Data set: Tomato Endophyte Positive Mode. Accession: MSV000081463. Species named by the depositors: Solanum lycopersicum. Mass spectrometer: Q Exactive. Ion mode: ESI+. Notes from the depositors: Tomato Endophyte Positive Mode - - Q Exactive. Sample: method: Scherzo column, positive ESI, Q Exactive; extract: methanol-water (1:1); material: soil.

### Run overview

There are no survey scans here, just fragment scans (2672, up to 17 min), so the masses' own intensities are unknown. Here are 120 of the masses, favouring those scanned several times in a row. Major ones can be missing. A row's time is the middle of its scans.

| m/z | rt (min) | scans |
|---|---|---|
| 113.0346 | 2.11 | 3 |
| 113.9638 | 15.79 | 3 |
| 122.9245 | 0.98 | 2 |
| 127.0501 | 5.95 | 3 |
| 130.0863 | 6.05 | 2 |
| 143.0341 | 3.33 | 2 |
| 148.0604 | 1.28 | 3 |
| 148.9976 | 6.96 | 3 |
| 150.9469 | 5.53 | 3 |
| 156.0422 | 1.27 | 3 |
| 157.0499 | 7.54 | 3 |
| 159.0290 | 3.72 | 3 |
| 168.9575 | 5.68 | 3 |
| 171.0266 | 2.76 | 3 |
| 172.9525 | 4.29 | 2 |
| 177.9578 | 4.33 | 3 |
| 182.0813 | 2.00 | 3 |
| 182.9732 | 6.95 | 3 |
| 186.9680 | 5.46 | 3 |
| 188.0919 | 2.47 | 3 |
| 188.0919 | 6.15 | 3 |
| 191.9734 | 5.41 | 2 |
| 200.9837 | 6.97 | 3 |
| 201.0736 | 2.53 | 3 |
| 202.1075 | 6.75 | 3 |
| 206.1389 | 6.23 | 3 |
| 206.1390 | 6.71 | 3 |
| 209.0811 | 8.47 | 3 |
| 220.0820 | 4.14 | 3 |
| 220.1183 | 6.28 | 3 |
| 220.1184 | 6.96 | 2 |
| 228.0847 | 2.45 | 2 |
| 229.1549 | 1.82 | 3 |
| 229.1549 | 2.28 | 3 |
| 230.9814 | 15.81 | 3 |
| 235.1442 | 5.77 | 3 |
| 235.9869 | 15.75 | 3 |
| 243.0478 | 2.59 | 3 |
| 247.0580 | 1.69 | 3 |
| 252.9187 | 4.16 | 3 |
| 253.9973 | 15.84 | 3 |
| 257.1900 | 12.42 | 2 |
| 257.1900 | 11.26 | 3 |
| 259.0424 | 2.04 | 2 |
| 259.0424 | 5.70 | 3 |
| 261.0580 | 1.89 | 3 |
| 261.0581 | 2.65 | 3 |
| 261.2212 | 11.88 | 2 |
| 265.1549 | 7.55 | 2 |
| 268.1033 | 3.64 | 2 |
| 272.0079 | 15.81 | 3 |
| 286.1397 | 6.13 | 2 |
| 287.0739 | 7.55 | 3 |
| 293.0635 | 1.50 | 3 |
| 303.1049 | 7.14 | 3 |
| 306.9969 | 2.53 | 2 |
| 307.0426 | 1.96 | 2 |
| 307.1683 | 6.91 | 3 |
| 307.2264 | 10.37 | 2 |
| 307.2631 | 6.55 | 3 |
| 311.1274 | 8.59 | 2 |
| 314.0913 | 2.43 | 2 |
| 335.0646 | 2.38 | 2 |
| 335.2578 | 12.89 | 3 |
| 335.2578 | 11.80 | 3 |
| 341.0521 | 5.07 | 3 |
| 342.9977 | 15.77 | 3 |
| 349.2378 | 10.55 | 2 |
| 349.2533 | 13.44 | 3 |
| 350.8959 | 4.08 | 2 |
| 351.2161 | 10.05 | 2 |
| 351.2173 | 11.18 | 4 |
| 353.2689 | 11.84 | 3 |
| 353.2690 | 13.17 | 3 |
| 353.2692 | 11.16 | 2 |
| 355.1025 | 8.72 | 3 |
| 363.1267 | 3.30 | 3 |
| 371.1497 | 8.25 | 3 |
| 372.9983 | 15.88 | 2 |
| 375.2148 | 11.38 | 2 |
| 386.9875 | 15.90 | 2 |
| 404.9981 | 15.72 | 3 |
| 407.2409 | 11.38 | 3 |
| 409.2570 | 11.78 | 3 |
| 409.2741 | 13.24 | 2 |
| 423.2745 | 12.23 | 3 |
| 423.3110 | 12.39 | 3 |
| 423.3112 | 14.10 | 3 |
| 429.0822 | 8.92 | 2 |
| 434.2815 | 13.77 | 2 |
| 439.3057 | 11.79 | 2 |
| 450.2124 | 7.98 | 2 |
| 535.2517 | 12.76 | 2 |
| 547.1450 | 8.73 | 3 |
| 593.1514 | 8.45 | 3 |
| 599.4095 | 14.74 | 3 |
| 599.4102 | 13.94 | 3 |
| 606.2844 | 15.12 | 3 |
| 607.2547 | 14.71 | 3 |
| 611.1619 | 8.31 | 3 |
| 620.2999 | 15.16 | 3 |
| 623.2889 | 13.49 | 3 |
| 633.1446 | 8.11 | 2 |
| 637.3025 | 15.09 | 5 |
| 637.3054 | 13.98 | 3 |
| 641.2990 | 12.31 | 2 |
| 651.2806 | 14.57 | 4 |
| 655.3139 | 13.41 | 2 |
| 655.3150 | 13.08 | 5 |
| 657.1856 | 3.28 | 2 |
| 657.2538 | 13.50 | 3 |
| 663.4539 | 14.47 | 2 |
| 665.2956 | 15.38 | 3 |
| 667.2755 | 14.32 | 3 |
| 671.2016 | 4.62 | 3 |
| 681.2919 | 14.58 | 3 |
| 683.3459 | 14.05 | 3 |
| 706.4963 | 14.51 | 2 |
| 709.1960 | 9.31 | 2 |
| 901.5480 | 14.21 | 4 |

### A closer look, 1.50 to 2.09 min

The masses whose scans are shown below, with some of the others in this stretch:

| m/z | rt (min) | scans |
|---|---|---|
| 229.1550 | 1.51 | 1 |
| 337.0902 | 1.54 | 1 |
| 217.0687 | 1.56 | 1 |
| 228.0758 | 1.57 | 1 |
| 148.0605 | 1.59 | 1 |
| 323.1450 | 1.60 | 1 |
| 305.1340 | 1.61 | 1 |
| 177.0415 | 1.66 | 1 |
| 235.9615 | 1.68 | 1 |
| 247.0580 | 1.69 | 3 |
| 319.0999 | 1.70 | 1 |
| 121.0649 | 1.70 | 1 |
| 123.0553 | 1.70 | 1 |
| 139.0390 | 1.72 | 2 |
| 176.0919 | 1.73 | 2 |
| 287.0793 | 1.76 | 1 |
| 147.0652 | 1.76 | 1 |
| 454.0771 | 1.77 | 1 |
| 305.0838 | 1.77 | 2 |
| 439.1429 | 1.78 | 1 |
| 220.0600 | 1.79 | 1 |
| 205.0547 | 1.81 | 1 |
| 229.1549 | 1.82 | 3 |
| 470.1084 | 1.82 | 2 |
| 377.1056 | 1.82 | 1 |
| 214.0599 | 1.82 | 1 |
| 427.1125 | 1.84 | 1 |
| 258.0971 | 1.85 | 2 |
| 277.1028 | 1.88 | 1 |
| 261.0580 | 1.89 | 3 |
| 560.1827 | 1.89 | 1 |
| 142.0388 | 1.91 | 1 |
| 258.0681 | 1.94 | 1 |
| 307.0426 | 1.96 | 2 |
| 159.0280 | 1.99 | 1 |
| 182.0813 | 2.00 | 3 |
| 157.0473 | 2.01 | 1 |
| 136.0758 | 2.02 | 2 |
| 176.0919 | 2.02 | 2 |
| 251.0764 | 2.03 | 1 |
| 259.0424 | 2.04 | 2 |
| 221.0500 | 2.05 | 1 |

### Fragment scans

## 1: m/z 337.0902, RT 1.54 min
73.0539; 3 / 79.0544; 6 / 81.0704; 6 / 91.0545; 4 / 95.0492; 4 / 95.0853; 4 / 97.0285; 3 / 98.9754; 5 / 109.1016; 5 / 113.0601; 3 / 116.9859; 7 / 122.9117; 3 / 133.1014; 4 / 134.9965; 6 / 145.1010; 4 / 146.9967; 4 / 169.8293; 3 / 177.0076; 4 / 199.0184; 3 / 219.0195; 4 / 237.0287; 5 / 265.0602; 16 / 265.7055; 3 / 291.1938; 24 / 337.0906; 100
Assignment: Tentative composition C14H18NaO8+. This ion alone may not settle the call.

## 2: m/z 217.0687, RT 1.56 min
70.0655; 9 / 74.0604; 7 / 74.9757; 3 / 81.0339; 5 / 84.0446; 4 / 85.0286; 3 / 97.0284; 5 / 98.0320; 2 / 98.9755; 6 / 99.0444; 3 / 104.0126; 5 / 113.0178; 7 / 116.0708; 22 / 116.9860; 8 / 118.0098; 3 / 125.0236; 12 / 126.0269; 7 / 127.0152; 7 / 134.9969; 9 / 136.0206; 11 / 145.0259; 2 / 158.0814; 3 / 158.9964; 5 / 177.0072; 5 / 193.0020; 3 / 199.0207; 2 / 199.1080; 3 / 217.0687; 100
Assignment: By mass alone: 84.0446 C4H6NO+, 81.0339 C5H5O+, 74.0604 C3H8NO+, 70.0655 C4H8N+. No confident formula. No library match.

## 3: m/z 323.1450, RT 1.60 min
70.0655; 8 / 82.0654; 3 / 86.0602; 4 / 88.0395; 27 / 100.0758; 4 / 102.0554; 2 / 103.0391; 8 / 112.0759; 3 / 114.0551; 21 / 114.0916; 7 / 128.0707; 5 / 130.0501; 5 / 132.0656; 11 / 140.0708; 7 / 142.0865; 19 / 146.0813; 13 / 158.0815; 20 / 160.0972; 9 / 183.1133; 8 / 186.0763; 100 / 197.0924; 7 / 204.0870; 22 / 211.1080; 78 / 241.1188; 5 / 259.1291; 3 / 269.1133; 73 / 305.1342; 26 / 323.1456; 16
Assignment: Tentatively avenic acid A, O=C(O)C(O)CCNC(CCNC(CCO)C(=O)O)C(=O)O (C12H22N2O8, [M+H]+). Estimated probability 0.51.
Ranked candidates for C12H22N2O8 [M+H]+: avenic acid A, O=C(O)C(O)CCNC(CCNC(CCO)C(=O)O)C(=O)O, p=0.51 | CC(O)C(NCCC(NCCC(O)C(=O)O)C(=O)O)C(=O)O, p=0.10 | something else, p=0.39
Assigned peaks: m/z 323.1456 precursor | m/z 305.1342 C12H21N2O7+ loss of H2O | m/z 269.1133 C12H17N2O5+ loss of 3 H2O | m/z 241.1188 C11H17N2O4+ | m/z 211.1080 C10H15N2O3+ | m/z 204.0870 C8H14NO5+ | m/z 197.0924 C9H13N2O3+ | m/z 186.0763 C8H12NO4+ | m/z 183.1133 C9H15N2O2+ | m/z 160.0972 C7H14NO3+ | m/z 158.0815 C7H12NO3+ | m/z 146.0813 C6H12NO3+ | m/z 142.0865 C7H12NO2+ | m/z 140.0708 C7H10NO2+ | m/z 132.0656 C5H10NO3+ | m/z 130.0501 C5H8NO3+ | m/z 128.0707 C6H10NO2+ | m/z 114.0916 C6H12NO+ | m/z 114.0551 C5H8NO2+ | m/z 103.0391 C4H7O3+ | m/z 88.0395 C3H6NO2+ | m/z 70.0655 C4H8N+

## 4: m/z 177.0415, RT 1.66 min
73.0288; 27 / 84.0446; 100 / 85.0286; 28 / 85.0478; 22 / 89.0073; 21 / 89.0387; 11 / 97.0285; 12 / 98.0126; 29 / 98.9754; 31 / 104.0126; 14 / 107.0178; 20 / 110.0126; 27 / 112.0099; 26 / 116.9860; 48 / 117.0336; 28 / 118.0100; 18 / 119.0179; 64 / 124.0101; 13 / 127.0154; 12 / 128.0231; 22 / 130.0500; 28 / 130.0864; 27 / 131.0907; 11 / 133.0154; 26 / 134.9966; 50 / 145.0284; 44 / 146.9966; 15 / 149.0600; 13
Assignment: By mass alone: 97.0285 C5H5O2+, 85.0286 C4H5O2+, 84.0446 C4H6NO+, 73.0288 C3H5O2+. No confident formula. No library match.

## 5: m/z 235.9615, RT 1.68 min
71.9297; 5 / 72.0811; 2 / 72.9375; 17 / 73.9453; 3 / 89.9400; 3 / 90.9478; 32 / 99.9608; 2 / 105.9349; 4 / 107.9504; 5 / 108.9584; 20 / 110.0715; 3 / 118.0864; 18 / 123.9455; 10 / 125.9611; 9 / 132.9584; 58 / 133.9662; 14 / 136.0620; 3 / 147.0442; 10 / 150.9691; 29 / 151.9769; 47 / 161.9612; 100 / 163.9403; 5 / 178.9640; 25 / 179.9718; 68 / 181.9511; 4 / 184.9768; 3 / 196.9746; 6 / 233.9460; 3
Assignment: Likely inorganic or metal-containing ion. Estimated probability 0.80.

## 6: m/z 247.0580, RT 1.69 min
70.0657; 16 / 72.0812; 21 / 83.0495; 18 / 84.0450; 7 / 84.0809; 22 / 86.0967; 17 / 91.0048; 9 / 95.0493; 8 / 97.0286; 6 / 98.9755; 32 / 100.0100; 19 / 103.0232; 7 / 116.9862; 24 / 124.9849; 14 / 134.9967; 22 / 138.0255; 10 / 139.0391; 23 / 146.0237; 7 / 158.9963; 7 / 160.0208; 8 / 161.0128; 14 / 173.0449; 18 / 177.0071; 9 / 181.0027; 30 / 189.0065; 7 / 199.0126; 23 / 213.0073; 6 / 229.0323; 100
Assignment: By mass alone: 139.0391 C7H7O3+, 97.0286 C5H5O2+, 95.0493 C6H7O+, 86.0967 C5H12N+, 84.0809 C5H10N+, 84.0450 C4H6NO+, 83.0495 C5H7O+, 72.0812 C4H10N+, 70.0657 C4H8N+. No confident formula. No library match.

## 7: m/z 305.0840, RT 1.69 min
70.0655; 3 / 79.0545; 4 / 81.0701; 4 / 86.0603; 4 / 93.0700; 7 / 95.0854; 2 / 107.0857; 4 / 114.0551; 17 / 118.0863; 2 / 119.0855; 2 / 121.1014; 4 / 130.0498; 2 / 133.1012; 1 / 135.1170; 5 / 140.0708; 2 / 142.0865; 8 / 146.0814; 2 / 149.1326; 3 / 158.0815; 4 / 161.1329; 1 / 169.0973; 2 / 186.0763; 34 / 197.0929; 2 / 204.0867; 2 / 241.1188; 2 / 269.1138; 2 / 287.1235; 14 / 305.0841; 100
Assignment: The ion is C10H18NaO9+. This scan alone may not settle the call.

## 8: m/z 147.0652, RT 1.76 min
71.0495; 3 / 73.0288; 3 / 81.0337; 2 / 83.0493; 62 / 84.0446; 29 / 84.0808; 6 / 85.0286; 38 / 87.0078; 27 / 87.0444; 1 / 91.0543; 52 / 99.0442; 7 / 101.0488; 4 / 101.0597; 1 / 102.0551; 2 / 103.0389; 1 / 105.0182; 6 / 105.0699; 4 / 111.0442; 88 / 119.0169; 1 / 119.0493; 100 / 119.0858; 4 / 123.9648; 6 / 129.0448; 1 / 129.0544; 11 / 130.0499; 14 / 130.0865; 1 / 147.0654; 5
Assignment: The ion is C6H11O4+. Estimated probability 1.00.
Assigned peaks: m/z 147.0654 precursor | m/z 129.0544 C6H9O3+ loss of H2O | m/z 111.0442 C6H7O2+ loss of 2 H2O | m/z 105.0182 C3H5O4+ loss of C3H6 | m/z 99.0442 C5H7O2+ loss of CH4O2 | m/z 87.0078 C3H3O3+ loss of C3H8O | m/z 85.0286 C4H5O2+ loss of C2H6O2 | m/z 83.0493 C5H7O+ loss of CH2O2 + H2O

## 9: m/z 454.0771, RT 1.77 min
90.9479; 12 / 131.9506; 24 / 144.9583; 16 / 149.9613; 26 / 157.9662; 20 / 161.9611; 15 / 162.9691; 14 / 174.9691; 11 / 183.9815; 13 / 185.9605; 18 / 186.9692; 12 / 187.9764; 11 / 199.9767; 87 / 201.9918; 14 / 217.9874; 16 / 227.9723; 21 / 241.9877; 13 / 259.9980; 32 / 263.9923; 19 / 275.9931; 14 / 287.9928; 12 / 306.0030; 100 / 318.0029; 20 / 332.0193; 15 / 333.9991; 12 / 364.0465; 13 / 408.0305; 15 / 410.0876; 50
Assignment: Mass differences fit CO2 to 410.0876. No confident formula. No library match.

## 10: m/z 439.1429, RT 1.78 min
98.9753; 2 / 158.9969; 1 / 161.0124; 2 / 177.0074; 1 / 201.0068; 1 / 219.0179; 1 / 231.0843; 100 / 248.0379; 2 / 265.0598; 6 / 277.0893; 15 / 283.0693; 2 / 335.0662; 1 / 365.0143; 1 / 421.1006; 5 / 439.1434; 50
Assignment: Likely formula C15H28O13 ([M+Na]+, ion C15H28NaO13+). This scan alone may not settle the call. Estimated probability 0.72.
Assigned peaks: m/z 439.1434 precursor | m/z 277.0893 C9H18NaO8+ | m/z 231.0843 C8H16NaO6+

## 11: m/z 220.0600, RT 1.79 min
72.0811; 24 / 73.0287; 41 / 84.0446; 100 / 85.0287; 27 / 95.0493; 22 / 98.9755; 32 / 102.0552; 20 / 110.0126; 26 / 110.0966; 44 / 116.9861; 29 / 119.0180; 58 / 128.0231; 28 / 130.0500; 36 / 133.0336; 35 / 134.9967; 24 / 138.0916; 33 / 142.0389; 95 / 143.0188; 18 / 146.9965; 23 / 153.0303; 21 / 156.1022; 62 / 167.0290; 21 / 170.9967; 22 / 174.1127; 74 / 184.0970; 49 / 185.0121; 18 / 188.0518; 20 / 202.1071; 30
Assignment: By mass alone: 130.0500 C5H8NO3+, 102.0552 C4H8NO2+, 95.0493 C6H7O+, 85.0287 C4H5O2+, 84.0446 C4H6NO+, 73.0287 C3H5O2+. No confident formula. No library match.

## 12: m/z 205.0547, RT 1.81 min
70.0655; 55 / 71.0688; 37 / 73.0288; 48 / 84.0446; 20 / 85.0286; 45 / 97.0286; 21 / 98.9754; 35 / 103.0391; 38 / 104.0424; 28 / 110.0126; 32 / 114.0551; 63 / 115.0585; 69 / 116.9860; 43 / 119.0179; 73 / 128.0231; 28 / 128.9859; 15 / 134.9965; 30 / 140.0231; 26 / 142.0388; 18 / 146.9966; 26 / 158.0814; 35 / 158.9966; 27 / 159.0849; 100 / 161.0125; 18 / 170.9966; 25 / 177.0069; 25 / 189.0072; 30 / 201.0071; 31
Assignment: By mass alone: 103.0391 C4H7O3+, 97.0286 C5H5O2+, 85.0286 C4H5O2+, 73.0288 C3H5O2+. No confident formula. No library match.

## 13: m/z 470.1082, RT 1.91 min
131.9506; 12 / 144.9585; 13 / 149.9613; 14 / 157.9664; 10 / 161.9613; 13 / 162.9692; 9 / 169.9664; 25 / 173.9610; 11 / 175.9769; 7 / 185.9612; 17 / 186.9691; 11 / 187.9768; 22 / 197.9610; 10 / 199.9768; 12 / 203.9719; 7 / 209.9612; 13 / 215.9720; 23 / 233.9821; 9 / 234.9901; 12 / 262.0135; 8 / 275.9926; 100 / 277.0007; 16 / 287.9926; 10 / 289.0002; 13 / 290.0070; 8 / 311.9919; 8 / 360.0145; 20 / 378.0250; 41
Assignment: Likely iron adduct ion: FeC16H30O12+. Estimated probability 0.87.

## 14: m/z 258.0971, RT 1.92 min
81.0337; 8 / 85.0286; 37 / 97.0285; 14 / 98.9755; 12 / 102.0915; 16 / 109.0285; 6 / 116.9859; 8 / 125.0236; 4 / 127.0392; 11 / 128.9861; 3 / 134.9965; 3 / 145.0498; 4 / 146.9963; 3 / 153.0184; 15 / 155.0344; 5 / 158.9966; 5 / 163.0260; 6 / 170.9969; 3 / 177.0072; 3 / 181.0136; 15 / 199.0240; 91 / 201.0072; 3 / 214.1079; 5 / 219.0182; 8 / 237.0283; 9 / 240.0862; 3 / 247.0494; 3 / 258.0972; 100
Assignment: Tentative composition C11H16NO6+. Estimated probability 0.78.
Assigned peaks: m/z 258.0972 precursor | m/z 214.1079 C10H16NO4+ loss of CO2 | m/z 199.0240 C8H7O6+ loss of C3H9N | m/z 181.0136 C8H5O5+ | m/z 155.0344 C7H7O4+ | m/z 153.0184 C7H5O4+ | m/z 145.0498 C6H9O4+ | m/z 127.0392 C6H7O3+ | m/z 125.0236 C6H5O3+ | m/z 109.0285 C6H5O2+ | m/z 102.0915 C5H12NO+ | m/z 97.0285 C5H5O2+ | m/z 85.0286 C4H5O2+ | m/z 81.0337 C5H5O+

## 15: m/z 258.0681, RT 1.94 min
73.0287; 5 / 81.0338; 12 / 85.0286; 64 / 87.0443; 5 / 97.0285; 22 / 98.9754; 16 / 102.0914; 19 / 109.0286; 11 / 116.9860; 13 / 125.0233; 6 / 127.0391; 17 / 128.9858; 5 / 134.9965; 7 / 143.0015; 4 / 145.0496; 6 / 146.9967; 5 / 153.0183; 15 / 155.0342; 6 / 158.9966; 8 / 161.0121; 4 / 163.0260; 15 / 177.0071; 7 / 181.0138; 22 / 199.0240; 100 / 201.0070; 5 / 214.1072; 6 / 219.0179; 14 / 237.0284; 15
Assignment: By mass alone: 73.0287 C3H5O2+. No confident formula. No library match.

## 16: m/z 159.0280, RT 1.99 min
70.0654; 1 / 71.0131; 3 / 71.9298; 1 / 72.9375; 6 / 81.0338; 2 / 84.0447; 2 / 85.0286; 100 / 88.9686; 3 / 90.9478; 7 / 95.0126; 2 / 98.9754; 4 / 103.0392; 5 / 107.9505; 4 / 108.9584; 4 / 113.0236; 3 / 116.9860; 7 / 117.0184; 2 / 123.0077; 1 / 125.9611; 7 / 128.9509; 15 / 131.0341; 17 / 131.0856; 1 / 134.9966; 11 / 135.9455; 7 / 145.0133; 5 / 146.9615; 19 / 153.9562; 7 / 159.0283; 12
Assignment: Likely inorganic or metal-containing ion. This scan alone may not settle the call. Estimated probability 0.78.

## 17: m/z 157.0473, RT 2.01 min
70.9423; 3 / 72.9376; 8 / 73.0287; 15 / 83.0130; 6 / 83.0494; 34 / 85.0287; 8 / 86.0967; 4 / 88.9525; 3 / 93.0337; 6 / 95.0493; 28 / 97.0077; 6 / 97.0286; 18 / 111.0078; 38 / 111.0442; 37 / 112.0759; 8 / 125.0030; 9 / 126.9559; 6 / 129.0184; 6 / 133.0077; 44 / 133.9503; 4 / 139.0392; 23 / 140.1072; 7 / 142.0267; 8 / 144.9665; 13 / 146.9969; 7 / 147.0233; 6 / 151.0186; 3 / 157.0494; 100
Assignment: Likely formula C7H8O4 ([M+H]+, ion C7H9O4+). Estimated probability 0.77.
Assigned peaks: m/z 157.0494 precursor | m/z 142.0267 C6H6O4+• | m/z 139.0392 C7H7O3+ loss of H2O | m/z 129.0184 C5H5O4+ loss of C2H4 | m/z 111.0442 C6H7O2+ loss of CH2O2 | m/z 111.0078 C5H3O3+ loss of C2H6O | m/z 97.0286 C5H5O2+ loss of C2H4O2 | m/z 95.0493 C6H7O+ loss of CH2O3 | m/z 93.0337 C6H5O+ loss of CH2O2 + H2O | m/z 85.0287 C4H5O2+ loss of C3H4O2 | m/z 83.0494 C5H7O+ loss of C2H2O3 | m/z 83.0130 C4H3O2+ loss of C3H6O2 | m/z 73.0287 C3H5O2+ loss of C4H4O2

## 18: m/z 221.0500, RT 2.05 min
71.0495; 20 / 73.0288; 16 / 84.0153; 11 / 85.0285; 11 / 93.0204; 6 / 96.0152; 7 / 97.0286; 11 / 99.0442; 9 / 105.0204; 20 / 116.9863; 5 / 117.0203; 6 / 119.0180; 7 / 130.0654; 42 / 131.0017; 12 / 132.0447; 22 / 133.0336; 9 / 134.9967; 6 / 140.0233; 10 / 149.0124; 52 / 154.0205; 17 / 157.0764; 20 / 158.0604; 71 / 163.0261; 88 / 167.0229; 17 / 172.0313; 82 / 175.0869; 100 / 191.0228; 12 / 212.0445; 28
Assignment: By mass alone: 157.0764 C10H9N2+, 130.0654 C9H8N+, 99.0442 C5H7O2+, 97.0286 C5H5O2+, 73.0288 C3H5O2+, 71.0495 C4H7O+. No confident formula. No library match.

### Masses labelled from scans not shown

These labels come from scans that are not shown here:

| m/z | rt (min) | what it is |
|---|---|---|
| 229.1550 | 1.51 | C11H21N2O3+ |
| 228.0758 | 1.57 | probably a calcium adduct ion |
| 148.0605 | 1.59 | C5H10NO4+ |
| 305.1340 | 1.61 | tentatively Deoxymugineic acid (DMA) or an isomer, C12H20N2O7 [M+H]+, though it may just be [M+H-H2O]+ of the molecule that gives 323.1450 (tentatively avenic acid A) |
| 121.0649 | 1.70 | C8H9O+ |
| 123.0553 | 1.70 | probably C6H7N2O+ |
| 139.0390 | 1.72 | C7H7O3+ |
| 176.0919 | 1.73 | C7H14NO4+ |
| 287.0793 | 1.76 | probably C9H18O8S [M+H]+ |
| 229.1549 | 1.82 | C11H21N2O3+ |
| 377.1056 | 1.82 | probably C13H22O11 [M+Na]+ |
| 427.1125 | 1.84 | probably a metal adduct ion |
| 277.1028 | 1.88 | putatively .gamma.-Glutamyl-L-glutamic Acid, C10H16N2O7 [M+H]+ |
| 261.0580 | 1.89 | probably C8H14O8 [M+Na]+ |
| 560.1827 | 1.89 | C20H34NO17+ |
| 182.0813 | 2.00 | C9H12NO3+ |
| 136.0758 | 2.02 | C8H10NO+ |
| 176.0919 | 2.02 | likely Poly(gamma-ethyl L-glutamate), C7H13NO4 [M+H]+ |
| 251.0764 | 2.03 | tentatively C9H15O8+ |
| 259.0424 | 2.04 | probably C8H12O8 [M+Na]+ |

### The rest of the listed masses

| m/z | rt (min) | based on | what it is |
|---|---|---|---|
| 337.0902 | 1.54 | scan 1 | tentatively C14H18NaO8+ |
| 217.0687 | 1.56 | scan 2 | unknown |
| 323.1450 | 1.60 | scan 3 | tentatively avenic acid A, C12H22N2O8 [M+H]+ |
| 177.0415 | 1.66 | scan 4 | unknown |
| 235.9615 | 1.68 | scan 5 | probably an inorganic or metal-containing ion |
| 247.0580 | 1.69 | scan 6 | unknown |
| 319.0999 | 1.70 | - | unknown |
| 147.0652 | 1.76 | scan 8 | C6H11O4+ |
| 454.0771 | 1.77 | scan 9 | unknown |
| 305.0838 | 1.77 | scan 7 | probably C10H18NaO9+ |
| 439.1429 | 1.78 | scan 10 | probably C15H28O13 [M+Na]+ |
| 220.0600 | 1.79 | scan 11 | unknown |
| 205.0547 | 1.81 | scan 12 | unknown |
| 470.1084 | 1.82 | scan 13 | probably an iron adduct ion |
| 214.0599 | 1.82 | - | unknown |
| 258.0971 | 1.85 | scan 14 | tentatively C11H16NO6+ |
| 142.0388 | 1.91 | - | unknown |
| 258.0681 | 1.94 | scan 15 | unknown |
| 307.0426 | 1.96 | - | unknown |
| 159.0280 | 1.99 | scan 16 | probably an inorganic or metal-containing ion |
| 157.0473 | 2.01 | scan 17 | probably C7H8O4 [M+H]+ |
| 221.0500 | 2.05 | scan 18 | unknown |